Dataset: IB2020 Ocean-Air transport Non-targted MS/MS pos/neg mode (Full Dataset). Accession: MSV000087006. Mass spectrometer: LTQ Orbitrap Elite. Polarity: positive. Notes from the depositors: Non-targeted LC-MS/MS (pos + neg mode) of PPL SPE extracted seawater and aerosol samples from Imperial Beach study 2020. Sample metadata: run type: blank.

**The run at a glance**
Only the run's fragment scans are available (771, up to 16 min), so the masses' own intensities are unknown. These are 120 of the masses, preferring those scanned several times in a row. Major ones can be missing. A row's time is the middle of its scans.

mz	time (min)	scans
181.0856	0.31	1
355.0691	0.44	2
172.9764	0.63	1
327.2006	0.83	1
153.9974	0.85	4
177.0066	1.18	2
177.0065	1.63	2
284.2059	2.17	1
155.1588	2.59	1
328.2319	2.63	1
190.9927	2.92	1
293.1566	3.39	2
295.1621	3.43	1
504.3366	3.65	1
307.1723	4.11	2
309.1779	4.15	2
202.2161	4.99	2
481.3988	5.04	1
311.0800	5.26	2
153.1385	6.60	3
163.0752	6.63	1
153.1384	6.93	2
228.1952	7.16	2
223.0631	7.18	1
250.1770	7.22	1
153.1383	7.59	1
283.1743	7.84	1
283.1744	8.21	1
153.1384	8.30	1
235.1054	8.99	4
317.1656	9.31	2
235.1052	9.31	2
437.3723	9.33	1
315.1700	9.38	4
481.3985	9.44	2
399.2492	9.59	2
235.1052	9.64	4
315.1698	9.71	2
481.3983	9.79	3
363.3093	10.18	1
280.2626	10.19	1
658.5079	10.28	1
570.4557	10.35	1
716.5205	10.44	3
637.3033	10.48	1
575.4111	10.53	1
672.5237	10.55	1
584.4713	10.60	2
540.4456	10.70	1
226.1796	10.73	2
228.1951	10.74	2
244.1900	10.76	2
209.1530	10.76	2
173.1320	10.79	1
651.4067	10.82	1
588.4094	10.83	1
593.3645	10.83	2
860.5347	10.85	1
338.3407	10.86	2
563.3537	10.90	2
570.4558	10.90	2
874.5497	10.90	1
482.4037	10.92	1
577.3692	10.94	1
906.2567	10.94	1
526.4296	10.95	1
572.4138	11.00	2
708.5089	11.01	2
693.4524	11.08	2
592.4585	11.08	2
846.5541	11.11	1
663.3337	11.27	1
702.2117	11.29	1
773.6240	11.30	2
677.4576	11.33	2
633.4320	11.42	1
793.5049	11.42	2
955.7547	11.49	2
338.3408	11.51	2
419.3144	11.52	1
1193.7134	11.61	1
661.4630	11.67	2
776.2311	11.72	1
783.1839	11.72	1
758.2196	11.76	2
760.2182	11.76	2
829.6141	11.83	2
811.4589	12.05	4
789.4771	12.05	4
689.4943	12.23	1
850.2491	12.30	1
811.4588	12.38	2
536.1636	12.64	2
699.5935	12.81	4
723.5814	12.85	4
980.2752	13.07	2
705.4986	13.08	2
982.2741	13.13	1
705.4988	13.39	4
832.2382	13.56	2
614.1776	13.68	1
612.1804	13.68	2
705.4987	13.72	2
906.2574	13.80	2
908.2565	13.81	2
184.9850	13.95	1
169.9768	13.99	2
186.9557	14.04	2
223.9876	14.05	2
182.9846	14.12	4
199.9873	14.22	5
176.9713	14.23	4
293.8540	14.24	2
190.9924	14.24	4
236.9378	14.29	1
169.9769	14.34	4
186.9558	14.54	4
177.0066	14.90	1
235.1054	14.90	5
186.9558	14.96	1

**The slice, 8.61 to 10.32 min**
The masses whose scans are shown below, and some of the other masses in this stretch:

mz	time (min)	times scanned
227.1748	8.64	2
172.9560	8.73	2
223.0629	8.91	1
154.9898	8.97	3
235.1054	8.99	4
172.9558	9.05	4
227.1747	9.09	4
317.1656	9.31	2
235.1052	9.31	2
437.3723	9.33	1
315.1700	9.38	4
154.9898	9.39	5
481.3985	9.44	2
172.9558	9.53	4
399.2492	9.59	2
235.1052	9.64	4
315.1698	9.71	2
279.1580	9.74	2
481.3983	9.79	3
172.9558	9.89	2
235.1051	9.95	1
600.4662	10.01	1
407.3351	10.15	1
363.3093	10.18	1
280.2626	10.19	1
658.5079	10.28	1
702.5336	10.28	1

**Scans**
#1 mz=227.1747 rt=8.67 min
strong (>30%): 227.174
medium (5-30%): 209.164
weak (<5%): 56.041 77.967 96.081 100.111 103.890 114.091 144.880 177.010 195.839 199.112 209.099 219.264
C12H23N2O2+; most likely C12H22N2O2 as [M+H]+. No structure assigned.
Chance of each structure for C12H22N2O2 [M+H]+:
  1,8-diazacyclotetradeca-7,14-diene-7,14-diol, OC1=NCCCCCC(O)=NCCCCC1, p=0.11
  1,8-diazacyclotetradecane-2,7-dione, O=C1CCCCC(=O)NCCCCCCN1, p=0.05
  none of these, p=0.84
Assigned peaks:
  96.081: C6H10N+
  100.111: C6H14N+
  114.091: C6H12NO+
  209.164: C12H21N2O+ loss of H2O
  227.174: C12H23N2O2+ (precursor)

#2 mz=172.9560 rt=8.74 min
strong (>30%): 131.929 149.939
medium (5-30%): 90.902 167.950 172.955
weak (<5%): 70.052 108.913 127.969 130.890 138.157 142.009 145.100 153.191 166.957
Likely inorganic or metal-containing ion.

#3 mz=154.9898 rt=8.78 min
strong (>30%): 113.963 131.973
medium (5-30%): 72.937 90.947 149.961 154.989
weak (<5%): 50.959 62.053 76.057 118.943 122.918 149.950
Likely inorganic or metal-containing ion.

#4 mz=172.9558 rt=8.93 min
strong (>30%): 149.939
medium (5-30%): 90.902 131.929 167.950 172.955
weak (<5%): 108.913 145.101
Likely inorganic or metal-containing ion.

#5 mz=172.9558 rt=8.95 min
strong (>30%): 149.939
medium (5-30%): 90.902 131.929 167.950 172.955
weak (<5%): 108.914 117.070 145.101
Likely inorganic or metal-containing ion.

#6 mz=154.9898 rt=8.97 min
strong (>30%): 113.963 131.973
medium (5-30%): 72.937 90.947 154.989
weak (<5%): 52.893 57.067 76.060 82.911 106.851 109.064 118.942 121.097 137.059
Likely inorganic or metal-containing ion.

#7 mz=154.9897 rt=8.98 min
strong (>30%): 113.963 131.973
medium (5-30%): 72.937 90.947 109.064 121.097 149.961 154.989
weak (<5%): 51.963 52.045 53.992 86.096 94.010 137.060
Likely inorganic or metal-containing ion.

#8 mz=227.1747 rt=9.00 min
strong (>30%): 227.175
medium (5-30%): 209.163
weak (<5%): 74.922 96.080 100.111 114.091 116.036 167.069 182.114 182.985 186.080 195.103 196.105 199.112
C12H23N2O2+; most likely C12H22N2O2 as [M+H]+. No structure assigned.
Chance of each structure for C12H22N2O2 [M+H]+:
  1,8-diazacyclotetradeca-7,14-diene-7,14-diol, OC1=NCCCCCC(O)=NCCCCC1, p=0.11
  1,8-diazacyclotetradecane-2,7-dione, O=C1CCCCC(=O)NCCCCCCN1, p=0.05
  none of these, p=0.84
Assigned peaks:
  96.080: C6H10N+
  100.111: C6H14N+
  114.091: C6H12NO+
  209.163: C12H21N2O+ loss of H2O
  227.175: C12H23N2O2+ (precursor)

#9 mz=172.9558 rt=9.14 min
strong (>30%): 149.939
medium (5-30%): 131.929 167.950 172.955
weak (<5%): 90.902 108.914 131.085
Likely inorganic or metal-containing ion.

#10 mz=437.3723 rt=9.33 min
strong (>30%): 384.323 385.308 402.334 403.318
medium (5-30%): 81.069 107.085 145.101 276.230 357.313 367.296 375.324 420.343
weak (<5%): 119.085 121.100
Ranked ion formulas (unconfirmed): C26H49N2O3+, score 0.58. If right, neutral C26H48N2O3, [M+H]+. If C26H49N2O3+: fragments: 420.343 C26H46NO3+, 402.334 C26H44NO2+, 384.323 C26H42NO+, 375.324 C25H43O2+, 357.313 C25H41O+, 276.230 C18H30NO+, 145.101 C11H13+, 121.100 C9H13+, 119.085 C9H11+, 107.085 C8H11+, 81.069 C6H9+. Mass differences fit H2O + NH3 to 402.334.

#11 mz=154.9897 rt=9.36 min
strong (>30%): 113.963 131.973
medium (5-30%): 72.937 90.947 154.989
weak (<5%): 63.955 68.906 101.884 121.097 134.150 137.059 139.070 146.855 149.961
Likely inorganic or metal-containing ion.

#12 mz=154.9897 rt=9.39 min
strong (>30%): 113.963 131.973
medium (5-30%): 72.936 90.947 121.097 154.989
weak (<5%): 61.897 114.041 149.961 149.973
Likely inorganic or metal-containing ion.

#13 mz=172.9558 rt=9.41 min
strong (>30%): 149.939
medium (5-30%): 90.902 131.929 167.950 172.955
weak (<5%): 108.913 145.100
Likely inorganic or metal-containing ion.

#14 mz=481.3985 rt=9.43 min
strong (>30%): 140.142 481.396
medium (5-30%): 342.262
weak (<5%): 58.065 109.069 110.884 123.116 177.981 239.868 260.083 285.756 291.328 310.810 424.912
Ranked ion formulas (unconfirmed): C28H53N2O4+, score 0.19. Small ions: 140.142 C9H18N+, 123.116 C9H15+, 58.065 C3H8N+.

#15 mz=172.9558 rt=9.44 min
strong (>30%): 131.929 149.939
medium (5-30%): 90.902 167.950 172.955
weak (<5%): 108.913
Likely inorganic or metal-containing ion.

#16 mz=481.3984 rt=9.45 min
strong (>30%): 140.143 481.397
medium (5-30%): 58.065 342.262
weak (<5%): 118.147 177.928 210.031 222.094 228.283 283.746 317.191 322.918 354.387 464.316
Ranked ion formulas (unconfirmed): C28H53N2O4+, score 0.37. Small ions: 140.143 C9H18N+, 58.065 C3H8N+.

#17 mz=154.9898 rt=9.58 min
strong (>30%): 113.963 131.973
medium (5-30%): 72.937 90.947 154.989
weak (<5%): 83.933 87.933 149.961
Likely inorganic or metal-containing ion.

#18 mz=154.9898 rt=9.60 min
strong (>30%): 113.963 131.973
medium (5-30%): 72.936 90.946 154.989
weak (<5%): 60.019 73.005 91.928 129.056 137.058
Likely inorganic or metal-containing ion.

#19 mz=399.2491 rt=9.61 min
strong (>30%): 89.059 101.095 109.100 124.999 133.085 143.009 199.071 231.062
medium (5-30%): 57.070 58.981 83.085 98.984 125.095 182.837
[M+H]+ of C18H39O7P; best candidate, uncertain: Tri(butoxyethyl)phosphate, CCCCOCCOP(=O)(OCCOCCCC)OCCOCCCC. Class: Organic phosphoric acids and derivatives.
Chance of each structure for C18H39O7P [M+H]+:
  Tri(butoxyethyl)phosphate, CCCCOCCOP(=O)(OCCOCCCC)OCCOCCCC, p=0.56
  2-[2-(2-dodecoxyethoxy)ethoxy]ethyl dihydrogen phosphate, CCCCCCCCCCCCOCCOCCOCCOP(=O)(O)O, p=0.08
  tris(2-butan-2-yloxyethyl) phosphate, CCC(C)OCCOP(=O)(OCCOC(C)CC)OCCOC(C)CC, p=0.04
  none of these, p=0.32
Assigned peaks:
  57.070: C4H9+
  83.085: C6H11+
  89.059: C4H9O2+
  98.984: H4O4P+
  101.095: C6H13O+
  109.100: C8H13+
  124.999: C2H6O4P+
  125.095: C8H13O+
  133.085: C6H13O3+
  143.009: C2H8O5P+
  199.071: C6H16O5P+
  231.062: C6H16O7P+

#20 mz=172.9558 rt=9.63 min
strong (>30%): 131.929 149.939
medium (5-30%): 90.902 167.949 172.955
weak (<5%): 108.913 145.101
Likely inorganic or metal-containing ion.

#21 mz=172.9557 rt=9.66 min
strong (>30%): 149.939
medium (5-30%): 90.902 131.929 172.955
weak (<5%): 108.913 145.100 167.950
Likely inorganic or metal-containing ion.

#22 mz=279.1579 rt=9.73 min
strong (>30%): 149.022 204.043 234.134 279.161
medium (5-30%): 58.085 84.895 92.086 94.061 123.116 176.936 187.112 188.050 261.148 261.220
C16H23O4+; most likely C16H22O4 as [M+H]+. No structure assigned.

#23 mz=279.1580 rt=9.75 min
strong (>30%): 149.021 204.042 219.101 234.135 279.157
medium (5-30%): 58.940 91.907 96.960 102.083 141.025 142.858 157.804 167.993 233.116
Composition C16H23O4+; not identified further. This scan alone may not settle the call.

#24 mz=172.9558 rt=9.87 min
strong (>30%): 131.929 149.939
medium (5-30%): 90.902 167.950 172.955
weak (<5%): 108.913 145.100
Likely inorganic or metal-containing ion.

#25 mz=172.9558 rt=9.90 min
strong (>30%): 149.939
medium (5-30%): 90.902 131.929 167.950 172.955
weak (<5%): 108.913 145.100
Likely inorganic or metal-containing ion.

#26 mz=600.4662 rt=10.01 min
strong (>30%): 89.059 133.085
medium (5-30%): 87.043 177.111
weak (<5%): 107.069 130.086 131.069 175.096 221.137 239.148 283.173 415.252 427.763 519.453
[M+NH4]+ of C30H62O10; probably Polidocanol, CCCCCCCCCCCCOCCOCCOCCOCCOCCOCCOCCOCCOCCO or a near isomer.
Assigned peaks:
  87.043: C4H7O2+
  89.059: C4H9O2+
  133.085: C6H13O3+
  177.111: C8H17O4+
  415.252: C18H39O10+

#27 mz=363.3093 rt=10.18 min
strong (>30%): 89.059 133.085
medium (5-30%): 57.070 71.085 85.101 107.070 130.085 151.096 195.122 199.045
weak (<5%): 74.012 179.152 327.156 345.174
Tentatively 3,6,9,12-Tetraoxatetracosan-1-ol, CCCCCCCCCCCCOCCOCCOCCOCCO or a related isomer (C20H42O5, [M+H]+). Class: Organooxygen compounds.
Assigned peaks:
  57.070: C4H9+
  71.085: C5H11+
  85.101: C6H13+
  107.070: C4H11O3+
  151.096: C6H15O4+
  195.122: C8H19O5+

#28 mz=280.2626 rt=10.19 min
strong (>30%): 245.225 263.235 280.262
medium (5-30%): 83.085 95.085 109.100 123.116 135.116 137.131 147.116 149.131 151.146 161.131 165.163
A weak lead: FA 18:2 amide, C18H33NO, [M+H]+.
Assigned peaks:
  83.085: C6H11+
  95.085: C7H11+
  109.100: C8H13+
  123.116: C9H15+
  135.116: C10H15+
  137.131: C10H17+
  147.116: C11H15+
  149.131: C11H17+
  151.146: C11H19+
  165.163: C12H21+
  245.225: C18H29+ loss of H2O + NH3
  263.235: C18H31O+ loss of NH3
  280.262: C18H34NO+ (precursor)

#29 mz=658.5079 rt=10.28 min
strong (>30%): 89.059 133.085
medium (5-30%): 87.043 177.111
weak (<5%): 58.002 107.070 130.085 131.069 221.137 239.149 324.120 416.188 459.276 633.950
C33H72NO11+; most likely C33H68O11 as [M+NH4]+. No structure assigned.
Chance of each structure for C33H68O11 [M+NH4]+:
  C13-Alcohol-10-ethoxylate, CCCCCCCCCCCCCOCCOCCOCCOCCOCCOCCOCCOCCOCCOCCO, p=0.23
  CCCCCCCCCCCC(C)OCCOCCOCCOCCOCCOCCOCCOCCOCCOCCO, p=0.20
  CC(C)CCCCCCCCCCOCCOCCOCCOCCOCCOCCOCCOCCOCCOCCO, p=0.05
  none of these, p=0.52
Assigned peaks:
  87.043: C4H7O2+
  89.059: C4H9O2+
  133.085: C6H13O3+
  177.111: C8H17O4+

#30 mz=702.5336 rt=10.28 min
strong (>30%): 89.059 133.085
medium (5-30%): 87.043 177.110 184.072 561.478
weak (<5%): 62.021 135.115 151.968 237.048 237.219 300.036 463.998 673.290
C35H76NO12+; most likely C35H72O12 as [M+NH4]+. No structure assigned.
Chance of each structure for C35H72O12 [M+NH4]+:
  CCCCCCCCCCCCCOCCOCCOCCOCCOCCOCCOCCOCCOCCOCCOCCO, p=0.46
  CC(C)CCCCCCCCCCOCCOCCOCCOCCOCCOCCOCCOCCOCCOCCOCCO, p=0.04
  none of these, p=0.50
Assigned peaks:
  87.043: C4H7O2+
  89.059: C4H9O2+
  133.085: C6H13O3+
  135.115: C10H15+
  177.110: C8H17O4+
  237.219: C16H29O+

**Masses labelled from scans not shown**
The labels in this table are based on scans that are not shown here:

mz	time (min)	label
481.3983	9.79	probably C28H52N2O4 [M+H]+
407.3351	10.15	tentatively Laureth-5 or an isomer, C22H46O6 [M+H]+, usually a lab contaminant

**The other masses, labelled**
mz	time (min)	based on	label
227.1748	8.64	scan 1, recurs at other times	probably C12H22N2O2 [M+H]+ (perhaps background, or a peak's tail)
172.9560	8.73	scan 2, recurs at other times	probably an inorganic or metal-containing ion (perhaps background, or a peak's tail)
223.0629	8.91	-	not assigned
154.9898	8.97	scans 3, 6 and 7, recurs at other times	probably an inorganic or metal-containing ion (perhaps background, or a peak's tail)
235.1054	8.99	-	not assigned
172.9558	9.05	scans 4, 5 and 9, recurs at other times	probably an inorganic or metal-containing ion (perhaps background, or a peak's tail)
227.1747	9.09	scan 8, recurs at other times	probably C12H22N2O2 [M+H]+ (perhaps background, or a peak's tail)
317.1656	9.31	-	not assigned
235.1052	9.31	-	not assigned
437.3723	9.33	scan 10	not assigned
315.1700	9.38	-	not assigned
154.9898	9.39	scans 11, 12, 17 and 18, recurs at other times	probably an inorganic or metal-containing ion (perhaps background, or a peak's tail)
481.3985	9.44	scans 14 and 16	not assigned
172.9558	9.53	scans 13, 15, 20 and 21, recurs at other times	probably an inorganic or metal-containing ion (perhaps background, or a peak's tail)
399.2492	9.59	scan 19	tentatively Tri(butoxyethyl)phosphate, C18H39O7P [M+H]+, usually a lab contaminant
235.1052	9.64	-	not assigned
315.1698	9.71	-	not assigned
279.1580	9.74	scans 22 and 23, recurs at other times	probably C16H22O4 [M+H]+ (perhaps background, or a peak's tail)
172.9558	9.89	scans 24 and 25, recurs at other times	probably an inorganic or metal-containing ion (perhaps background, or a peak's tail)
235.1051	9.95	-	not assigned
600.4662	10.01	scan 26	likely Polidocanol or an isomer, C30H62O10 [M+NH4]+, usually a lab contaminant
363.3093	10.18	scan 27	tentatively 3,6,9,12-Tetraoxatetracosan-1-ol or an isomer, C20H42O5 [M+H]+, usually a lab contaminant
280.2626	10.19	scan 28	tentatively FA 18:2 amide, C18H33NO [M+H]+
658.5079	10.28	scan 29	probably C33H68O11 [M+NH4]+
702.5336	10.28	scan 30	probably C35H72O12 [M+NH4]+